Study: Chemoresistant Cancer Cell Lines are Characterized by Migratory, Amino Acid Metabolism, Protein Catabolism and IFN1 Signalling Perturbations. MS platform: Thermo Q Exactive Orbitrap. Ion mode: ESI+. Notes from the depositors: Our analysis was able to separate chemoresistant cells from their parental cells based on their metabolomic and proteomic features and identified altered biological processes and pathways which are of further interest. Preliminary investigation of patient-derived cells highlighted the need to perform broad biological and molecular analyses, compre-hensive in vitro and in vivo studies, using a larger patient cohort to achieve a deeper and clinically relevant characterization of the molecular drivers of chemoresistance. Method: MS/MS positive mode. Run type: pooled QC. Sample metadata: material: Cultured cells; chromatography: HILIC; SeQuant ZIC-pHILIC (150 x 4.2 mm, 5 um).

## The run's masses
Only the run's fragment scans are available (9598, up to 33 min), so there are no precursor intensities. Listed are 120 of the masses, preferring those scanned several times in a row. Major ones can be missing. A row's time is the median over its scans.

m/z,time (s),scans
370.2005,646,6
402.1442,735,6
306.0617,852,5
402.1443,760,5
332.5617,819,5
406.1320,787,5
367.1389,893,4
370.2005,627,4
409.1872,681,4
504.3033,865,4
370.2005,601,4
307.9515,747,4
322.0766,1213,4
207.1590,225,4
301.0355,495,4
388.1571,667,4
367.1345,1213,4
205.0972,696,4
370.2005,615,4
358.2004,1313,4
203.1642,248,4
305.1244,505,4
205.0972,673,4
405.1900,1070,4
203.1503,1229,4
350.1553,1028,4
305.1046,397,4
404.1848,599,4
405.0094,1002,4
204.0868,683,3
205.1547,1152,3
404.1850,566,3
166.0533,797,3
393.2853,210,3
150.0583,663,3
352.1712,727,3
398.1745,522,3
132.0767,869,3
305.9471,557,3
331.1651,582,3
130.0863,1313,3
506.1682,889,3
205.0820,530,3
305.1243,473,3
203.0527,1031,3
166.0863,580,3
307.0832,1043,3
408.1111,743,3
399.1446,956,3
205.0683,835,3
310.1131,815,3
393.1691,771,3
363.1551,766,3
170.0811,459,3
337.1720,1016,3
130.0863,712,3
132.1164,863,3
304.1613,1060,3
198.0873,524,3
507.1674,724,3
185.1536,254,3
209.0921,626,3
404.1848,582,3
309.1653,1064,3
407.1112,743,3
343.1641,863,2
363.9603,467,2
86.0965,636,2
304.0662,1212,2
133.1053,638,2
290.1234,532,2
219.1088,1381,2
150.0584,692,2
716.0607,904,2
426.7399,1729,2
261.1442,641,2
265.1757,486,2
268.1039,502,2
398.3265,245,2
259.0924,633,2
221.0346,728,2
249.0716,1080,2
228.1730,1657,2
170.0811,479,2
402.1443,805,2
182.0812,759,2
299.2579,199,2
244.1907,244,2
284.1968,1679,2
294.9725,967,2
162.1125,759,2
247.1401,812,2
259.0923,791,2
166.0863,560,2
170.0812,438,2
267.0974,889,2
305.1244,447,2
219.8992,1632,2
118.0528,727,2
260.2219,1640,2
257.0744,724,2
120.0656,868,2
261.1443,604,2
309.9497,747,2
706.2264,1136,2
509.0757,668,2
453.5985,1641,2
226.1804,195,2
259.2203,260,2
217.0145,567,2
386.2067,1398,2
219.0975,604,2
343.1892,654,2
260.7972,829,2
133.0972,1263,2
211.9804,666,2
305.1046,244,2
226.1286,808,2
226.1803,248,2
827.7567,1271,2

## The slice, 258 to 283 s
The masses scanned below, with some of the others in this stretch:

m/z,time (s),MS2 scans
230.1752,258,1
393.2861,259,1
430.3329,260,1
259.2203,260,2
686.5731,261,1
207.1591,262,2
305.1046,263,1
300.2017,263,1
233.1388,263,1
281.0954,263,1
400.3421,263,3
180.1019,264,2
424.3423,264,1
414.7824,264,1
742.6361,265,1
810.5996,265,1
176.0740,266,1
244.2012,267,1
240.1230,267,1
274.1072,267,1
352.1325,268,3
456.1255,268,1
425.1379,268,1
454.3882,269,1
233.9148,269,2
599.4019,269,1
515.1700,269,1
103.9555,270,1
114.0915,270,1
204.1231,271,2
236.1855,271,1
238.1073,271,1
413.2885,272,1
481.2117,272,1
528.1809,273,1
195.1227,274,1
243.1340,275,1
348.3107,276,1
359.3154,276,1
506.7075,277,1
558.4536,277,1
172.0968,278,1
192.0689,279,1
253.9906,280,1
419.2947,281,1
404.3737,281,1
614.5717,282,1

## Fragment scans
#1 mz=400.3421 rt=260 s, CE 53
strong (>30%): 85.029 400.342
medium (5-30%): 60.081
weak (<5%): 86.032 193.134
Ion formula C23H46NO4+; adduct and structure open. Class: Fatty Acyls.
Annotated peaks:
400.342 = C23H46NO4+ precursor
85.029 = C4H5O2+
60.081 = C3H10N+

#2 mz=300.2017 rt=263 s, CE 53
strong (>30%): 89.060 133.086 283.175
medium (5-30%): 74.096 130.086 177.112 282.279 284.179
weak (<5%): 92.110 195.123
[M+NH4]+ of C12H26O7: Hexaethylene glycol, OCCOCCOCCOCCOCCOCCO. Class: Organooxygen compounds.
Ranked candidates for C12H26O7 [M+NH4]+:
90% Hexaethylene glycol, OCCOCCOCCOCCOCCOCCO
10% other
Annotated peaks:
283.175 = C12H27O7+
195.123 = C8H19O5+ (*OCCOCCOCCOCCO)
133.086 = C6H13O3+ (*CCOCCOCCO)
89.060 = C4H9O2+ (*CCOCCO)

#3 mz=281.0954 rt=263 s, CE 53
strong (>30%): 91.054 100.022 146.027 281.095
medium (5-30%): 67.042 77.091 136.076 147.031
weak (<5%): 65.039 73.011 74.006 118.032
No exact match. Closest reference: Phenylacetylglutamine, NC(=O)CCC(NC(=O)Cc1ccccc1)C(=O)O ([M+H]+ 265.1183), shifted by +15.9772 (+S -O). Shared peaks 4, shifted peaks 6. Likely C13H16N2O3S, observed as [M+H]+. Treat the relationship as a lead only.
Annotated peaks:
281.095 = C13H17N2O3S+ precursor
146.027 = C5H8NO2S+
136.076 = C8H10NO+
118.032 = C4H8NOS+
100.022 = C4H6NS+
91.054 = C7H7+

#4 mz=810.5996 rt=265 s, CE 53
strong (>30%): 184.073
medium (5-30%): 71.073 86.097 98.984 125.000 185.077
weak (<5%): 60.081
Level 3: PC 38:4 | C46H84NO8P | [M+H]+.
Annotated peaks:
184.073 = C5H15NO4P+
125.000 = C2H6O4P+
98.984 = H4O4P+
86.097 = C5H12N+
60.081 = C3H10N+

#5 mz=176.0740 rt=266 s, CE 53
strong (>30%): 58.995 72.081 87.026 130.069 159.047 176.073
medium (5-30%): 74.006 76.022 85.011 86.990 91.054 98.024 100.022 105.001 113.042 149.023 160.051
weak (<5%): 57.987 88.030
Ion formula C7H14NO2S+; adduct and structure open. Class: Carboxylic acids and derivatives.
Annotated peaks:
176.073 = C7H14NO2S+ precursor
159.047 = C7H11O2S+
130.069 = C6H12NS+
113.042 = C6H9S+
105.001 = C3H5O2S+
100.022 = C4H6NS+
98.024 = C4H4NO2+
91.054 = C7H7+
87.026 = C4H7S+
86.990 = C3H3OS+
85.011 = C4H5S+
76.022 = C2H6NS+
74.006 = C2H4NS+
72.081 = C4H10N+
58.995 = C2H3S+

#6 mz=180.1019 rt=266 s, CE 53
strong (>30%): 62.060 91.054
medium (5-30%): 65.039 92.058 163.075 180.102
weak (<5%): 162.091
Likely formula C10H13NO2 ([M+H]+, ion C10H14NO2+).
Ranked candidates for C10H13NO2 [M+H]+:
43% 2-aminoethyl 2-phenylacetate, NCCOC(=O)Cc1ccccc1
5% N-(2-hydroxyethyl)-2-phenylacetamide, O=C(Cc1ccccc1)NCCO
52% other
Annotated peaks:
180.102 = C10H14NO2+ precursor
163.075 = C10H11O2+
162.091 = C10H12NO+
91.054 = C7H7+
65.039 = C5H5+
62.060 = C2H8NO+

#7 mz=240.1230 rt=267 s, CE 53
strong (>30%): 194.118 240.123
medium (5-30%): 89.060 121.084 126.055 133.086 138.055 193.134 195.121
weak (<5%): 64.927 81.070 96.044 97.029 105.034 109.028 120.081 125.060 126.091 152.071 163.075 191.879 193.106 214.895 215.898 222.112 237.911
Likely formula C12H17NO4 ([M+H]+, ion C12H18NO4+). Class: Carboxylic acids and derivatives.
Annotated peaks:
240.123 = C12H18NO4+ precursor
222.112 = C12H16NO3+
194.118 = C11H16NO2+
163.075 = C10H11O2+
152.071 = C8H10NO2+
138.055 = C7H8NO2+
133.086 = C6H13O3+
126.091 = C7H12NO+
126.055 = C6H8NO2+
125.060 = C7H9O2+
120.081 = C8H10N+
109.028 = C6H5O2+
105.034 = C7H5O+
97.029 = C5H5O2+
96.044 = C5H6NO+
89.060 = C4H9O2+
81.070 = C6H9+

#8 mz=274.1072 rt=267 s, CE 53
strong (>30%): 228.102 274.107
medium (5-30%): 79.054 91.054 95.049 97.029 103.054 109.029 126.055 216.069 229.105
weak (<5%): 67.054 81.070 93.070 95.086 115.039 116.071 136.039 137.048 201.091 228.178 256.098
Likely formula C15H15NO4 ([M+H]+, ion C15H16NO4+).
Ranked candidates for C15H15NO4 [M+H]+:
7% Cc1cc(O)cc(=O)n1C(Cc1ccccc1)C(=O)O
5% 2-(3,4-dihydroxyanilino)-3-phenylpropanoic acid, O=C(O)C(Cc1ccccc1)Nc1ccc(O)c(O)c1
3% CC1=C(C)C(=O)N(C(Cc2ccccc2)C(=O)O)C1=O
85% other
Annotated peaks:
274.107 = C15H16NO4+ precursor
228.102 = C14H14NO2+
201.091 = C13H13O2+
136.039 = C7H6NO2+
126.055 = C6H8NO2+
116.071 = C5H10NO2+
115.039 = C5H7O3+
109.029 = C6H5O2+
103.054 = C8H7+
97.029 = C5H5O2+
95.086 = C7H11+
95.049 = C6H7O+
93.070 = C7H9+
91.054 = C7H7+
81.070 = C6H9+
79.054 = C6H7+
67.054 = C5H7+

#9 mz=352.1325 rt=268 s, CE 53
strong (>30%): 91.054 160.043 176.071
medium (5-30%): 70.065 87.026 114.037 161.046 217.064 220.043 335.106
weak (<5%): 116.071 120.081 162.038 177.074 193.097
Ion formula C16H22N3O4S+; adduct and structure open. Class: Peptidomimetics.
Annotated peaks:
335.106 = C16H19N2O4S+
220.043 = C11H10NO2S+
217.064 = C8H13N2O3S+
193.097 = C10H13N2O2+
176.071 = C10H10NO2+
162.038 = C9H8NS+
160.043 = C6H10NO2S+
120.081 = C8H10N+
116.071 = C5H10NO2+
114.037 = C5H8NS+
91.054 = C7H7+
87.026 = C4H7S+
70.065 = C4H8N+

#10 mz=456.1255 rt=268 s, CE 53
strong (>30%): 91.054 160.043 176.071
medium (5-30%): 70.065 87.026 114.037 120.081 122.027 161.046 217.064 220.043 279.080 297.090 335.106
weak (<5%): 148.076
Likely formula C19H25N3O6S2 ([M+H]+, ion C19H26N3O6S2+). Class: Carboxylic acids and derivatives.
Ranked candidates for C19H25N3O6S2 [M+H]+:
47% benzylpenicilloyl-cysteine, CC1(C)SC(C(NC(=O)Cc2ccccc2)C(=O)NC(CS)C(=O)O)NC1C(=O)O
53% other
Annotated peaks:
335.106 = C16H19N2O4S+
297.090 = C13H17N2O4S+
279.080 = C13H15N2O3S+
220.043 = C11H10NO2S+
176.071 = C10H10NO2+
160.043 = C6H10NO2S+
148.076 = C9H10NO+
122.027 = C3H8NO2S+
120.081 = C8H10N+
114.037 = C5H8NS+
91.054 = C7H7+
87.026 = C4H7S+
70.065 = C4H8N+

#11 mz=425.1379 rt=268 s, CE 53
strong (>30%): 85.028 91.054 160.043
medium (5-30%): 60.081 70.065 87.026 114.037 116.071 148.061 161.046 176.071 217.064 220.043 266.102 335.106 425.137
Ion formula probably C19H25N2O7S+. This spectrum alone may not be enough to confirm it.
Ranked candidates for C19H24N2O7S [M+H]+:
48% Furbucillin, CC(C)CC(OC(=O)c1ccco1)C(=O)NC1C(=O)N2C1SC(C)(C)C2C(=O)O
52% other
Annotated peaks:
425.137 = C19H25N2O7S+ precursor
335.106 = C16H19N2O4S+
266.102 = C13H16NO5+
220.043 = C11H10NO2S+
176.071 = C10H10NO2+
160.043 = C6H10NO2S+
148.061 = C5H10NO4+
116.071 = C5H10NO2+
114.037 = C5H8NS+
91.054 = C7H7+
87.026 = C4H7S+
85.028 = C4H5O2+
70.065 = C4H8N+
60.081 = C3H10N+

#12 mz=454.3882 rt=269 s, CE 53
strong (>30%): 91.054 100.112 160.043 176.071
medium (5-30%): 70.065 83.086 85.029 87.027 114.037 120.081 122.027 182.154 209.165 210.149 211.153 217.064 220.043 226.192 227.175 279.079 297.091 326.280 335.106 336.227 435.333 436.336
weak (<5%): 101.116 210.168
Small ions: 120.081 C8H10N+, 100.112 C6H14N+, 91.054 C7H7+, 85.029 C4H5O2+, 83.086 C6H11+, 70.065 C4H8N+. Often a marker: 91.054 (benzyl or tropylium); isomers are possible. No formula scored well. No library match. The spectrum may be mixed.

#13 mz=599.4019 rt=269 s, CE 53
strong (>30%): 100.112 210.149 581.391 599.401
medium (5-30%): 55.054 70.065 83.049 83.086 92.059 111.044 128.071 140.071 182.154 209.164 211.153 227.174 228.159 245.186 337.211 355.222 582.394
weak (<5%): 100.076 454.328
Precursor loses H2O to 581.391. Tentative formulas, best first: C30H55N4O8+ 0.78. The first would be C30H54N4O8 as [M+H]+. Assuming C30H55N4O8+: fragments: 581.391 C30H53N4O7+, 454.328 C24H44N3O5+, 355.222 C18H31N2O5+, 245.186 C12H25N2O3+, 228.159 C12H22NO3+, 210.149 C12H20NO2+, 209.164 C12H21N2O+, 182.154 C11H20NO+, 140.071 C7H10NO2+, 128.071 C6H10NO2+, 111.044 C6H7O2+, 100.112 C6H14N+, 100.076 C5H10NO+, 83.086 C6H11+, 83.049 C5H7O+, 70.065 C4H8N+, 55.054 C4H7+. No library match.

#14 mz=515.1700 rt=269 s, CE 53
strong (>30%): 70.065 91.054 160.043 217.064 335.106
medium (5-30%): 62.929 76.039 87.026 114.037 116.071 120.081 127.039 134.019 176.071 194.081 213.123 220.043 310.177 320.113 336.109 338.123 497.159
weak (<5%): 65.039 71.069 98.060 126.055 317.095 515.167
Precursor loses H2O to 497.159, C6H12O6 to 335.106. Small ions: 127.039 C6H7O3+, 120.081 C8H10N+, 116.071 C5H10NO2+, 91.054 C7H7+, 76.039 C2H6NO2+, 70.065 C4H8N+. Often a marker: 91.054 (benzyl or tropylium), 70.065 (proline immonium); isomers are possible. Tentative formulas, best first: C22H31N2O10S+ 0.40. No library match.

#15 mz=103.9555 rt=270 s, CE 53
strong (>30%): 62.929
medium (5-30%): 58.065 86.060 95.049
No formula scored well. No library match.

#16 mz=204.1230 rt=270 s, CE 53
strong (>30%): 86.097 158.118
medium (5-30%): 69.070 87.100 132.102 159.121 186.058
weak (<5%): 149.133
Ion formula C9H18NO4+; adduct and structure open. Class: Carboxylic acids and derivatives.
Annotated peaks:
158.118 = C8H16NO2+
132.102 = C6H14NO2+
86.097 = C5H12N+
69.070 = C5H9+

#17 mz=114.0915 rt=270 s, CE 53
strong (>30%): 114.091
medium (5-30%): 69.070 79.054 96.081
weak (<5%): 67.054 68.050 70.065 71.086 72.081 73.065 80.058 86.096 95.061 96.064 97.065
Ion formula C6H12NO+; adduct and structure open. Possibly formed in the source.
Annotated peaks:
114.091 = C6H12NO+ precursor
97.065 = C6H9O+
96.081 = C6H10N+
86.096 = C5H12N+
79.054 = C6H7+
73.065 = C4H9O+
72.081 = C4H10N+
71.086 = C5H11+
70.065 = C4H8N+
69.070 = C5H9+
68.050 = C4H6N+
67.054 = C5H7+

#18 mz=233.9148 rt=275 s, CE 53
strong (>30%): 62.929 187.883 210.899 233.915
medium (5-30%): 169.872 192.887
Likely inorganic or metal-containing ion.

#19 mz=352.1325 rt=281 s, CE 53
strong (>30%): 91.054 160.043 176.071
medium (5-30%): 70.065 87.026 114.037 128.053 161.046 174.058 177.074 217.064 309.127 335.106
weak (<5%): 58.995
Ion formula C16H22N3O4S+; adduct and structure open.
Annotated peaks:
335.106 = C16H19N2O4S+
309.127 = C15H21N2O3S+
217.064 = C8H13N2O3S+
176.071 = C10H10NO2+
174.058 = C7H12NO2S+
160.043 = C6H10NO2S+
128.053 = C6H10NS+
114.037 = C5H8NS+
91.054 = C7H7+
87.026 = C4H7S+
70.065 = C4H8N+
58.995 = C2H3S+

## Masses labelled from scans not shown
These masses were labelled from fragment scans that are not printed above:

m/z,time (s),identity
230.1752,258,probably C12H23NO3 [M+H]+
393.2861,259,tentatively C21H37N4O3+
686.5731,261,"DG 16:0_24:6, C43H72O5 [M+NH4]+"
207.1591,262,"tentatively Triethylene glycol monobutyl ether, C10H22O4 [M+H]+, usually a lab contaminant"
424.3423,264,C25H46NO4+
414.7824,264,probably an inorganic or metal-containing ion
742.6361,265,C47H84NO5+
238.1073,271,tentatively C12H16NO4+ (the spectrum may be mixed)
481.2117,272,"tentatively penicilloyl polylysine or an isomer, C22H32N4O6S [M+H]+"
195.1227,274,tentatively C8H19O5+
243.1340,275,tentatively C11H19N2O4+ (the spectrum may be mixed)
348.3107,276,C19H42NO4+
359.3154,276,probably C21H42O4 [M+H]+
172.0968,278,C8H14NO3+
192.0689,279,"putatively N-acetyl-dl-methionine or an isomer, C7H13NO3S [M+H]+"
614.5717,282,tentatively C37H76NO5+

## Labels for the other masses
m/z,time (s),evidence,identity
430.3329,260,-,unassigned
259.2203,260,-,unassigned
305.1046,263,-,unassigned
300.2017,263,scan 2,"Hexaethylene glycol, C12H26O7 [M+NH4]+, usually a lab contaminant"
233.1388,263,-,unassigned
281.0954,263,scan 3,probably C13H16N2O3S [M+H]+
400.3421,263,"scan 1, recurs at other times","C23H46NO4+ (perhaps background, or a peak's tail)"
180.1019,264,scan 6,probably C10H13NO2 [M+H]+
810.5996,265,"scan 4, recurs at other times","PC 38:4, C46H84NO8P [M+H]+ (perhaps background, or a peak's tail)"
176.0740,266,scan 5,C7H14NO2S+
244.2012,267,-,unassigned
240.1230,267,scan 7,probably C12H17NO4 [M+H]+
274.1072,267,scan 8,probably C15H15NO4 [M+H]+
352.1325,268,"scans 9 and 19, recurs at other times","C16H22N3O4S+ (perhaps background, or a peak's tail)"
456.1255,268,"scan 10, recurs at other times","probably C19H25N3O6S2 [M+H]+ (perhaps background, or a peak's tail)"
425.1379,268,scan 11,tentatively C19H25N2O7S+
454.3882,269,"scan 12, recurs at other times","unassigned (perhaps background, or a peak's tail)"
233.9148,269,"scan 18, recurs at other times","probably an inorganic or metal-containing ion (perhaps background, or a peak's tail)"
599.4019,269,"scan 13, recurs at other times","unassigned (perhaps background, or a peak's tail)"
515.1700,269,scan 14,unassigned
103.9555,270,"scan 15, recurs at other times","unassigned (perhaps background, or a peak's tail)"
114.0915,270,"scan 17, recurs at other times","C6H12NO+ (perhaps background, or a peak's tail)"
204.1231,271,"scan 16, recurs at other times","C9H18NO4+ (perhaps background, or a peak's tail)"
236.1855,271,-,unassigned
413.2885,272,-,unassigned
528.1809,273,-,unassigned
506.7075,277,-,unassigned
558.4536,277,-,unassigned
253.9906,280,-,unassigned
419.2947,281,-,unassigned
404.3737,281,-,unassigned